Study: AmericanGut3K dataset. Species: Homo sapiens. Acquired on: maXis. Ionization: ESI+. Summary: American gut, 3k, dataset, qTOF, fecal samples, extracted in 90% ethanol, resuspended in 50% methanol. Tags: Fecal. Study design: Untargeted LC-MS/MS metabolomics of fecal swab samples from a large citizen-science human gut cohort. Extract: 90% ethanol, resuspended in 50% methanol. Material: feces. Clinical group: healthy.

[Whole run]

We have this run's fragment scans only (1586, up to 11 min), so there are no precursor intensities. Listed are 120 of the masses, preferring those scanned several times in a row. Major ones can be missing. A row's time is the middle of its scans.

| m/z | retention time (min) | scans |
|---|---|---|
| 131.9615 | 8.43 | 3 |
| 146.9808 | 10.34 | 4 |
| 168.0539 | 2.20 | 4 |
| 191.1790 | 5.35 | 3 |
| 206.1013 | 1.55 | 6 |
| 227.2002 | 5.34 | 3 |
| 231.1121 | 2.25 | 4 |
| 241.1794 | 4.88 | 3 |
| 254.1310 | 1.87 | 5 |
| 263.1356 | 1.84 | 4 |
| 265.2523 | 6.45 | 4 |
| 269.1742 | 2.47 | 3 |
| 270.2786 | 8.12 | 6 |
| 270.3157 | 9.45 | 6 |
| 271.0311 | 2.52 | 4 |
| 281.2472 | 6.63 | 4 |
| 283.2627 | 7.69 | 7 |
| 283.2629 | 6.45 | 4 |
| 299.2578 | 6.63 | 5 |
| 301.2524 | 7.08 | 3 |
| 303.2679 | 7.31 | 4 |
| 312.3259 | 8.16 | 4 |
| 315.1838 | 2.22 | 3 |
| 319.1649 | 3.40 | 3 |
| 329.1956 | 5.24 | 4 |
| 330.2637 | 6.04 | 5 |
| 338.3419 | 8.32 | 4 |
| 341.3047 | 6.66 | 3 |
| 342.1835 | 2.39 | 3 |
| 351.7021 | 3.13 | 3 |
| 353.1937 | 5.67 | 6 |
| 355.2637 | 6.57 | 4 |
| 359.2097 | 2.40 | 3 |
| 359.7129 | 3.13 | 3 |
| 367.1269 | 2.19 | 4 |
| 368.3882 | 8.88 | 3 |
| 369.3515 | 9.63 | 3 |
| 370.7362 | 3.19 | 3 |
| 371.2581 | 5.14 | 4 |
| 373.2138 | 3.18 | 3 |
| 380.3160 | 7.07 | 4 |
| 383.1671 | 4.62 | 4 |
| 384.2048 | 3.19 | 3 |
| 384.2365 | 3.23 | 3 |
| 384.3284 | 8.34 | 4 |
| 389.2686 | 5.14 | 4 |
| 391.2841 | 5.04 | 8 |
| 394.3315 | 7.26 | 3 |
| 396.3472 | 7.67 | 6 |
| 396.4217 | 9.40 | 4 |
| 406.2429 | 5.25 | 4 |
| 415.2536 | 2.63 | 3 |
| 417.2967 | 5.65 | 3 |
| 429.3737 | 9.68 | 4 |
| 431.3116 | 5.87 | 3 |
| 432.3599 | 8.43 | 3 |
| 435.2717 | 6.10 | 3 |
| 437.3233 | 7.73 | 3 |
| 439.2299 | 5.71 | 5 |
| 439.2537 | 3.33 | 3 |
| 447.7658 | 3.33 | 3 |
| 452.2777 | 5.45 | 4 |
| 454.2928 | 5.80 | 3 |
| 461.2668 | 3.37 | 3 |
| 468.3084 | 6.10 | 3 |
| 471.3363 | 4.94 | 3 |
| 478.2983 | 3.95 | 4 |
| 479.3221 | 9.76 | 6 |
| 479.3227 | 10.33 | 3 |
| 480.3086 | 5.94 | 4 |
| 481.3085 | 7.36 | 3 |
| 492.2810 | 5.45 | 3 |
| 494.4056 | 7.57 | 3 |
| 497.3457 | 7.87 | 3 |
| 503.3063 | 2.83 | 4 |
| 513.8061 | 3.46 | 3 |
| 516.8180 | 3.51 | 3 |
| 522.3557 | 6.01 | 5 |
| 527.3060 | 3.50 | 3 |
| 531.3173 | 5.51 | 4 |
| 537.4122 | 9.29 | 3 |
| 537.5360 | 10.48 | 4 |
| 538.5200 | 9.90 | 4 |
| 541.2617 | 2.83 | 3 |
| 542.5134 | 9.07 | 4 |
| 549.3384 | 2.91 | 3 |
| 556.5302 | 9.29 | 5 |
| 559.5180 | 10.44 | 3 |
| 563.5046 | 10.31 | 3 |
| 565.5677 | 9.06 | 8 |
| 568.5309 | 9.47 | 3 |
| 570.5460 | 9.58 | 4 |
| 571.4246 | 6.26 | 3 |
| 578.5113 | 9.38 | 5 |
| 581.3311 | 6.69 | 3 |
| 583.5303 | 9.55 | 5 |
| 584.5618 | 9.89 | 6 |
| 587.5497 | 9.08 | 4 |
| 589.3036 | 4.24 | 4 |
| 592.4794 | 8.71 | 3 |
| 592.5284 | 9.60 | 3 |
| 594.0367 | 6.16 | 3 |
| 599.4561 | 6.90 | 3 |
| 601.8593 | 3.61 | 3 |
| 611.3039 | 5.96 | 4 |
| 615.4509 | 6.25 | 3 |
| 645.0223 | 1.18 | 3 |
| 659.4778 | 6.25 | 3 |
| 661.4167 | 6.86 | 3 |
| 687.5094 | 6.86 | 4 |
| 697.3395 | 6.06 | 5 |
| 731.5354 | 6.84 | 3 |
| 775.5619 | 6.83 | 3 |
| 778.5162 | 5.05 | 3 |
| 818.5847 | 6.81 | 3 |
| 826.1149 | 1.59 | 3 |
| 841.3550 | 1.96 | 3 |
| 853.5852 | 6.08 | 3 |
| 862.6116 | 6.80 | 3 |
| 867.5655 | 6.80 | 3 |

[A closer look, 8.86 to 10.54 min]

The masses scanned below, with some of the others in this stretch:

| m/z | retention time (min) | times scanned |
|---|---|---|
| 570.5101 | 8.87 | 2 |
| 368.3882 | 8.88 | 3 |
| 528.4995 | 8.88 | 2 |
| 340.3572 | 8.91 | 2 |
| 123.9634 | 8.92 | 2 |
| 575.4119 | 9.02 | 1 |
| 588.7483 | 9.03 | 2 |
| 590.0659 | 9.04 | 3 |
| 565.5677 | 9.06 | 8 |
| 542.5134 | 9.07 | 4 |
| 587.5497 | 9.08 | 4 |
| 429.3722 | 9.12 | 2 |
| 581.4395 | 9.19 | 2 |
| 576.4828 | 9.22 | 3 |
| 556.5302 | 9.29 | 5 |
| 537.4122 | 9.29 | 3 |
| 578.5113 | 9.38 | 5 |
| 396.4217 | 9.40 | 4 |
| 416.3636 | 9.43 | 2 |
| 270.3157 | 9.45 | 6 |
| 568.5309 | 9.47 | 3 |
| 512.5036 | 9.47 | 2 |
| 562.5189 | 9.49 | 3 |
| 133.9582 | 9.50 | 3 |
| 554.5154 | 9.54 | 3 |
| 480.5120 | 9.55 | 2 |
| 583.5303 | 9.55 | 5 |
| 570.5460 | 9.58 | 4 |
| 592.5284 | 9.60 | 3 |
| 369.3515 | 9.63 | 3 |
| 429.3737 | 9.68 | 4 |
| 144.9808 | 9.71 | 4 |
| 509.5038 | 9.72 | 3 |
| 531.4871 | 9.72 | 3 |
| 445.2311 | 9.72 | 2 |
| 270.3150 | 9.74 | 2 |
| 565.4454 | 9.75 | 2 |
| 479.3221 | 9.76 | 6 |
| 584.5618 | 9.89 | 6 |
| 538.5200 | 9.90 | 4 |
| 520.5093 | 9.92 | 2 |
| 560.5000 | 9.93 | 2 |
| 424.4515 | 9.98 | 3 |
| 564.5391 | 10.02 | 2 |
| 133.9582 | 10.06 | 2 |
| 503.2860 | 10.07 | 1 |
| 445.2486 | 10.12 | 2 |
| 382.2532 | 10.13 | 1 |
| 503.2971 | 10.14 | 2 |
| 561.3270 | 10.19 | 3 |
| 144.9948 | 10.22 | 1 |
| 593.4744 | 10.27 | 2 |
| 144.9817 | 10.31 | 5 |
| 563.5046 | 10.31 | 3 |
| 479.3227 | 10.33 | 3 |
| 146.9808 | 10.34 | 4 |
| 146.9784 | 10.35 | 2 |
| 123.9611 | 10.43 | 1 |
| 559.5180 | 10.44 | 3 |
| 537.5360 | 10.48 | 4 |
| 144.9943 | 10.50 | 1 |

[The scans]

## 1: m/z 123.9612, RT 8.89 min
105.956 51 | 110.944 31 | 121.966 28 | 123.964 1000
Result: Likely inorganic or metal-containing ion.

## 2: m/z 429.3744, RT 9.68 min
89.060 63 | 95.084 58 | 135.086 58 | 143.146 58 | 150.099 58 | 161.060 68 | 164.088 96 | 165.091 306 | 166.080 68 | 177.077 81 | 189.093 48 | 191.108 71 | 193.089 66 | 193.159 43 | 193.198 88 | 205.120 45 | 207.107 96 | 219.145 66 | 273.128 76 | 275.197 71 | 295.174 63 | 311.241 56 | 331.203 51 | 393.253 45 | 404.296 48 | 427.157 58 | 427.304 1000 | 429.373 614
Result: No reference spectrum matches. No formula scored well. Low-mass fragments fit 95.084 C7H11+, 89.060 C4H9O2+.

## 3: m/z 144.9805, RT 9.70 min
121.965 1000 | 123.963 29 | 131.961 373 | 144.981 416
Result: Likely inorganic or metal-containing ion.

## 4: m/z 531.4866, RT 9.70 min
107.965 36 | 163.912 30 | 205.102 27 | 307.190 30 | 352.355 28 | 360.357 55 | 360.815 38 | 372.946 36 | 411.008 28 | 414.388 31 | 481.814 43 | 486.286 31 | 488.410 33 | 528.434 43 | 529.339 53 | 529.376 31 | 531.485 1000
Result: Tentative composition C32H64N2NaO2+. Another ion of the same compound would help confirm this.

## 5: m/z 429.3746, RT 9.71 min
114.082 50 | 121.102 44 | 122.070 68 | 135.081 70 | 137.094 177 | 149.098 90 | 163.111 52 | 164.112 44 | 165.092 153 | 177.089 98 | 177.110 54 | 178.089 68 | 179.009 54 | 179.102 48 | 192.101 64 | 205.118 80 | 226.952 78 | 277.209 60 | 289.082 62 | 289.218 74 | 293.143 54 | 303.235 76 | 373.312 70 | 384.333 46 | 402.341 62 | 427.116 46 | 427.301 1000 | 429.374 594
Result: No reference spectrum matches. No formula scored well. Low-mass fragments fit 163.111 C11H15O+, 122.070 C6H8N3+.

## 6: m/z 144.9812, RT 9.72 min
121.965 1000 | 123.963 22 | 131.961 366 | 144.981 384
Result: Likely inorganic or metal-containing ion.

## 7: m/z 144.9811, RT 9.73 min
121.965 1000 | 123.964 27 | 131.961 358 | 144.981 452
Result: Likely inorganic or metal-containing ion.

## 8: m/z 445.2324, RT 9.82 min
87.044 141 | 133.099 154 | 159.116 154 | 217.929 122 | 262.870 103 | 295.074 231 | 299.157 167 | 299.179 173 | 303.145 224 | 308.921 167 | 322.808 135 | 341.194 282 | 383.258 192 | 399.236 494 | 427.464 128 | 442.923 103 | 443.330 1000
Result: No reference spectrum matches. No formula scored well. Low-mass fragments fit 159.116 C12H15+, 87.044 C4H7O2+.

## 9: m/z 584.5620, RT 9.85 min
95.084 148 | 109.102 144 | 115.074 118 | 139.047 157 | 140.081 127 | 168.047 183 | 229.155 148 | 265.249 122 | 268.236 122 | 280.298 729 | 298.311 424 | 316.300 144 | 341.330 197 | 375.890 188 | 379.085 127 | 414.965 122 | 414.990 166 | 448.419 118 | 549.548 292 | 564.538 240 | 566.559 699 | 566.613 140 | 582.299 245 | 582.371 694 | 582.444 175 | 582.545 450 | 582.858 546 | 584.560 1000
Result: Tentative composition C36H74NO4+.

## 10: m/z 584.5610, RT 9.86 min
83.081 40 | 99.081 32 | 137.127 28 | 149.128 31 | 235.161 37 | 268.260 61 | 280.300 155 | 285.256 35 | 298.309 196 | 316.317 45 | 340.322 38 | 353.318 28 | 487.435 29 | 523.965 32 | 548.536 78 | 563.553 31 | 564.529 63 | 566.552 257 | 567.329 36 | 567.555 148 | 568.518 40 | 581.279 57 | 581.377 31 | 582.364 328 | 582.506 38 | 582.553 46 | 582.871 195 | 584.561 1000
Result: Composition C36H74NO4+; not identified further.

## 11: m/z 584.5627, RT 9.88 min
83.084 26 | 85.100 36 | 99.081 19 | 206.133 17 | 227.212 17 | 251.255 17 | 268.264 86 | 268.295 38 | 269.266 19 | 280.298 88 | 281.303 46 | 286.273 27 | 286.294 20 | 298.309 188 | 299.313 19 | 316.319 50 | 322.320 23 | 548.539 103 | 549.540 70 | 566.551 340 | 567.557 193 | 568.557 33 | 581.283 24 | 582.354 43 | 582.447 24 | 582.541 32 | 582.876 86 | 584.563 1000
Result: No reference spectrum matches. No formula scored well. Neutral losses: 2 H2O to 548.539. Low-mass fragments fit 85.100 C6H13+.

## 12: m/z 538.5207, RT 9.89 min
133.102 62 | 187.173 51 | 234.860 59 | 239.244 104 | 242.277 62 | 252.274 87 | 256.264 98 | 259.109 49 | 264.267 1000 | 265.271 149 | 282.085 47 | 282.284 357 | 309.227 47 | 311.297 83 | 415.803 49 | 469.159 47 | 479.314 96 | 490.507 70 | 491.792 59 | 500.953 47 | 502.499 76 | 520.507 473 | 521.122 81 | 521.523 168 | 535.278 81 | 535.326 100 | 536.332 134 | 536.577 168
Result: A weak lead: Cer 34:1;O2, C34H67NO3, [M+H]+.
Assigned peaks:
  264.267 = C18H34N+
  520.507 = C34H66NO2+ (H2O lost)

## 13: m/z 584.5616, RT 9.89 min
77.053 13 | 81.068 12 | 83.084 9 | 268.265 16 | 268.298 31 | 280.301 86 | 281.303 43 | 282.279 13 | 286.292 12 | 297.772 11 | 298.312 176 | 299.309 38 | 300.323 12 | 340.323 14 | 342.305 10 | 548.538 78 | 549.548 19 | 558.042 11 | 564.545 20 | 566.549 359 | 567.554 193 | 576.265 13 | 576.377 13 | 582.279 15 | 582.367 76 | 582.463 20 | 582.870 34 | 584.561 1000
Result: Likely formula C36H73NO4 ([M+H]+, ion C36H74NO4+). A better scan would help confirm this.
Assigned peaks:
  268.298 = C18H38N+
  548.538 = C36H70NO2+ (2 H2O lost)
  566.549 = C36H72NO3+ (H2O lost)
  584.561 = C36H74NO4+ (precursor)

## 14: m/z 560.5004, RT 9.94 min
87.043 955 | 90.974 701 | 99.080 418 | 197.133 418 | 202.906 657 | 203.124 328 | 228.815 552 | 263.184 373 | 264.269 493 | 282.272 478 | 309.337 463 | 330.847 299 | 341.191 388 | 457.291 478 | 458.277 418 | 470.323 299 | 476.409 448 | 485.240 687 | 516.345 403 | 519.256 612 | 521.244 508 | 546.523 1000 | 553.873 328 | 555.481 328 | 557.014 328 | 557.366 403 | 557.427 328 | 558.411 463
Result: Elutes with scan 12, and the two masses fit one molecule, C34H67NO3, as [M+H]+ there and [M+Na]+ here. So this ion is probably C34H67NNaO3+.

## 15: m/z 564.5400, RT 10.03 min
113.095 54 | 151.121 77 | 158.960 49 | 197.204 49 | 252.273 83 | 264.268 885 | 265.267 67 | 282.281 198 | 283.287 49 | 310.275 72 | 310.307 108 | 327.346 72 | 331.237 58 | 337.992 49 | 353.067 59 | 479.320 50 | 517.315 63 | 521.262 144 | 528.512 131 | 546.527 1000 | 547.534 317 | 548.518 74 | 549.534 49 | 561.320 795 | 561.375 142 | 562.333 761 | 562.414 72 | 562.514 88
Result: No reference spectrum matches. No formula scored well. Neutral losses: H2O to 546.527. Low-mass fragments fit 113.095 C7H13O+.

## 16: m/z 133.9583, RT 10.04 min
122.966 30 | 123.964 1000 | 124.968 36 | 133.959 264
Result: Likely inorganic or metal-containing ion.

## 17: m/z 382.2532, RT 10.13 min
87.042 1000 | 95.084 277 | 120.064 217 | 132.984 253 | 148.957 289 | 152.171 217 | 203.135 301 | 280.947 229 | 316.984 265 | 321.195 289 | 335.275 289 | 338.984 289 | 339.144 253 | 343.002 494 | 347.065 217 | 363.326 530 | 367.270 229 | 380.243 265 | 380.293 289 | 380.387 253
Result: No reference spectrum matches. No formula scored well. Low-mass fragments fit 120.064 C4H10NO3+, 95.084 C7H11+.

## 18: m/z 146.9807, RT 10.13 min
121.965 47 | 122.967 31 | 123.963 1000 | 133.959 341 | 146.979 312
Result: Likely inorganic or metal-containing ion.

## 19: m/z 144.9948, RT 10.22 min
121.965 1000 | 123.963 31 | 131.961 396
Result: Likely inorganic or metal-containing ion.

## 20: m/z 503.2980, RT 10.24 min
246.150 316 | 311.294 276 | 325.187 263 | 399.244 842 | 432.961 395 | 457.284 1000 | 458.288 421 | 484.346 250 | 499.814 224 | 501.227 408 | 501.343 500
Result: Likely formula C27H44O7 ([M+Na]+, ion C27H44NaO7+).

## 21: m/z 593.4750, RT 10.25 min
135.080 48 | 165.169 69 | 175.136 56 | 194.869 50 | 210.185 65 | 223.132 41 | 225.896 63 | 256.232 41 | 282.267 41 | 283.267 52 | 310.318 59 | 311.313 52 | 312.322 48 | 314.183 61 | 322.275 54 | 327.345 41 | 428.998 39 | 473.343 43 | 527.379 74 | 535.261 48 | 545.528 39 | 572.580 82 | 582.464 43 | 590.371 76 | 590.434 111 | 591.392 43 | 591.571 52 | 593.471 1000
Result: Tentative composition C36H65O6+. A better scan would help confirm this.

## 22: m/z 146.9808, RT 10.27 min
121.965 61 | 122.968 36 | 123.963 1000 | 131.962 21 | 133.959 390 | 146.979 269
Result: Likely inorganic or metal-containing ion.

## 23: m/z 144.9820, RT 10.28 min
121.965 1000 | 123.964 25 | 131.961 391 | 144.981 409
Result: Likely inorganic or metal-containing ion.

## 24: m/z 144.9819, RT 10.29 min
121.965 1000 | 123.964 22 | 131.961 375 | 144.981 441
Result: Likely inorganic or metal-containing ion.

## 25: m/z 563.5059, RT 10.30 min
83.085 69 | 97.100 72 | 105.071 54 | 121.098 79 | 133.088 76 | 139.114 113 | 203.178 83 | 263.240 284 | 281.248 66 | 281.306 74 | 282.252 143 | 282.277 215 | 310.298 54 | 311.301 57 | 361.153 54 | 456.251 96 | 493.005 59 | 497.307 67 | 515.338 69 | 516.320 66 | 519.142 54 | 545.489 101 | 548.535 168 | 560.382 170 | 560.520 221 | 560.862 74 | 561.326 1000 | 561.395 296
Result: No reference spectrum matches. No formula scored well. Low-mass fragments fit 97.100 C7H13+, 83.085 C6H11+.

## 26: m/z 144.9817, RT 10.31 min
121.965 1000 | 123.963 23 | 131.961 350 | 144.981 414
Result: Likely inorganic or metal-containing ion.

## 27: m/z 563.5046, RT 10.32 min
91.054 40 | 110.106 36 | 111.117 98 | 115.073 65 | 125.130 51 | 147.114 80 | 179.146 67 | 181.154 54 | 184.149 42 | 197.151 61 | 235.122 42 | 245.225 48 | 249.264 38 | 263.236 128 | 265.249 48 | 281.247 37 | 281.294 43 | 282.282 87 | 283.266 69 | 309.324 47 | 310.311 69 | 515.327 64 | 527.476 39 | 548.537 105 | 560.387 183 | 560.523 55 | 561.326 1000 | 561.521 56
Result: Composition C36H67O4+; not identified further. A better scan would help confirm this. Much of the strong signal is not assigned to this ion.

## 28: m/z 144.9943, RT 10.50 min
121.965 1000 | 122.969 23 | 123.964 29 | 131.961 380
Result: Likely inorganic or metal-containing ion.

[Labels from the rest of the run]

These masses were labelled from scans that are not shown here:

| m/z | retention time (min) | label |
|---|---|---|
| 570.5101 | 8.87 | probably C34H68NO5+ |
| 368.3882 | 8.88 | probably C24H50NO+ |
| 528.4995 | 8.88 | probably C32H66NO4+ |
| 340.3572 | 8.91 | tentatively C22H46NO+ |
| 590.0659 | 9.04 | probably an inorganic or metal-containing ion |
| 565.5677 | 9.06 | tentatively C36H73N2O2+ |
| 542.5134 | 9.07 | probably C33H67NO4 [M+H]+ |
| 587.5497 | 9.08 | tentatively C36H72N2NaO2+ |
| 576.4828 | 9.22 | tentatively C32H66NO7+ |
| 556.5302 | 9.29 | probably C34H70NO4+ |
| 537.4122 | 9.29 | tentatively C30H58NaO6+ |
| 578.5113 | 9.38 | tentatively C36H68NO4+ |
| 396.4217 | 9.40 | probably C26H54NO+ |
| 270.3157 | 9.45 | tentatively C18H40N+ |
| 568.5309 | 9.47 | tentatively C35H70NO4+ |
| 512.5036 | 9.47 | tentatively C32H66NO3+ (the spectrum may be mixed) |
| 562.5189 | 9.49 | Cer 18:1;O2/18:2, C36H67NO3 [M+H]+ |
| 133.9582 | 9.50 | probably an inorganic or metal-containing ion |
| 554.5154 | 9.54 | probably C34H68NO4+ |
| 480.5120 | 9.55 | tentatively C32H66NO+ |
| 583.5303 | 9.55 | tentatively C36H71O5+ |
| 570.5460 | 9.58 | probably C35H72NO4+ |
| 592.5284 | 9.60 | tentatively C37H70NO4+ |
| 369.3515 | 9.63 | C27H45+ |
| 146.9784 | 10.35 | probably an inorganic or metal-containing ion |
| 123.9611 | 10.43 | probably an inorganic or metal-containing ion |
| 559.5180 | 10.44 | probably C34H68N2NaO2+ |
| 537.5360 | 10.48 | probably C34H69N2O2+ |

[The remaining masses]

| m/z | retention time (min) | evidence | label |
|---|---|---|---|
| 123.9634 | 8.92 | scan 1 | probably an inorganic or metal-containing ion |
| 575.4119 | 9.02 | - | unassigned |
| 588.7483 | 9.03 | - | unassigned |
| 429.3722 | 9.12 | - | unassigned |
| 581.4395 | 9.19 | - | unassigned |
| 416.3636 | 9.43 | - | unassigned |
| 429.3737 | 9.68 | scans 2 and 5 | unassigned |
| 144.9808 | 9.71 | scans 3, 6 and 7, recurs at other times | probably an inorganic or metal-containing ion (perhaps background, or a peak's tail) |
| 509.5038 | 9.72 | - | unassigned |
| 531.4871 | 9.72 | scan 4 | tentatively C32H64N2NaO2+ |
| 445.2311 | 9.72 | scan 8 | unassigned |
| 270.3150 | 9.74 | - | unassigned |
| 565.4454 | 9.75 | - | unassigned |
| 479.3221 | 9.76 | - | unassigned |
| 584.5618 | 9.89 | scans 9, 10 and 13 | probably C36H73NO4 [M+H]+ |
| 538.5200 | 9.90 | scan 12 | tentatively Cer 34:1;O2, C34H67NO3 [M+H]+ |
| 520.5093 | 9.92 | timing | probably [M+H-H2O]+ of the molecule that gives 538.5200 (tentatively Cer 34:1;O2) |
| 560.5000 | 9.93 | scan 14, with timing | probably [M+Na]+ of the molecule that gives 538.5200 (tentatively Cer 34:1;O2) |
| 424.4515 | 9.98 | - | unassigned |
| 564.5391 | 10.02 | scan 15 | unassigned |
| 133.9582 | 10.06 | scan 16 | probably an inorganic or metal-containing ion |
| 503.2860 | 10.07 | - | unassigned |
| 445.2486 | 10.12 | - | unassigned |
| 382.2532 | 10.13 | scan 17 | unassigned |
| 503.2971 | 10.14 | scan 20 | probably C27H44O7 [M+Na]+ |
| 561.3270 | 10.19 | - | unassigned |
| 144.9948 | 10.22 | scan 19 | probably an inorganic or metal-containing ion |
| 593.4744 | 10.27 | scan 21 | tentatively C36H65O6+ |
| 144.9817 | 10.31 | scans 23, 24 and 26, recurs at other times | probably an inorganic or metal-containing ion (perhaps background, or a peak's tail) |
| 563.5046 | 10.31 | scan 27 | probably C36H67O4+ (the spectrum may be mixed) |
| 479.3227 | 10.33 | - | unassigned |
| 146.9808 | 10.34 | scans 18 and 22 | probably an inorganic or metal-containing ion |
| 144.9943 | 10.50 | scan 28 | probably an inorganic or metal-containing ion |

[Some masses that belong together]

- At 9.90 min, 3 masses probably come from one molecule, tentatively Cer 34:1;O2 (C34H67NO3): 538.5200 [M+H]+, 560.5000 [M+Na]+ and 520.5093 [M+H-H2O]+.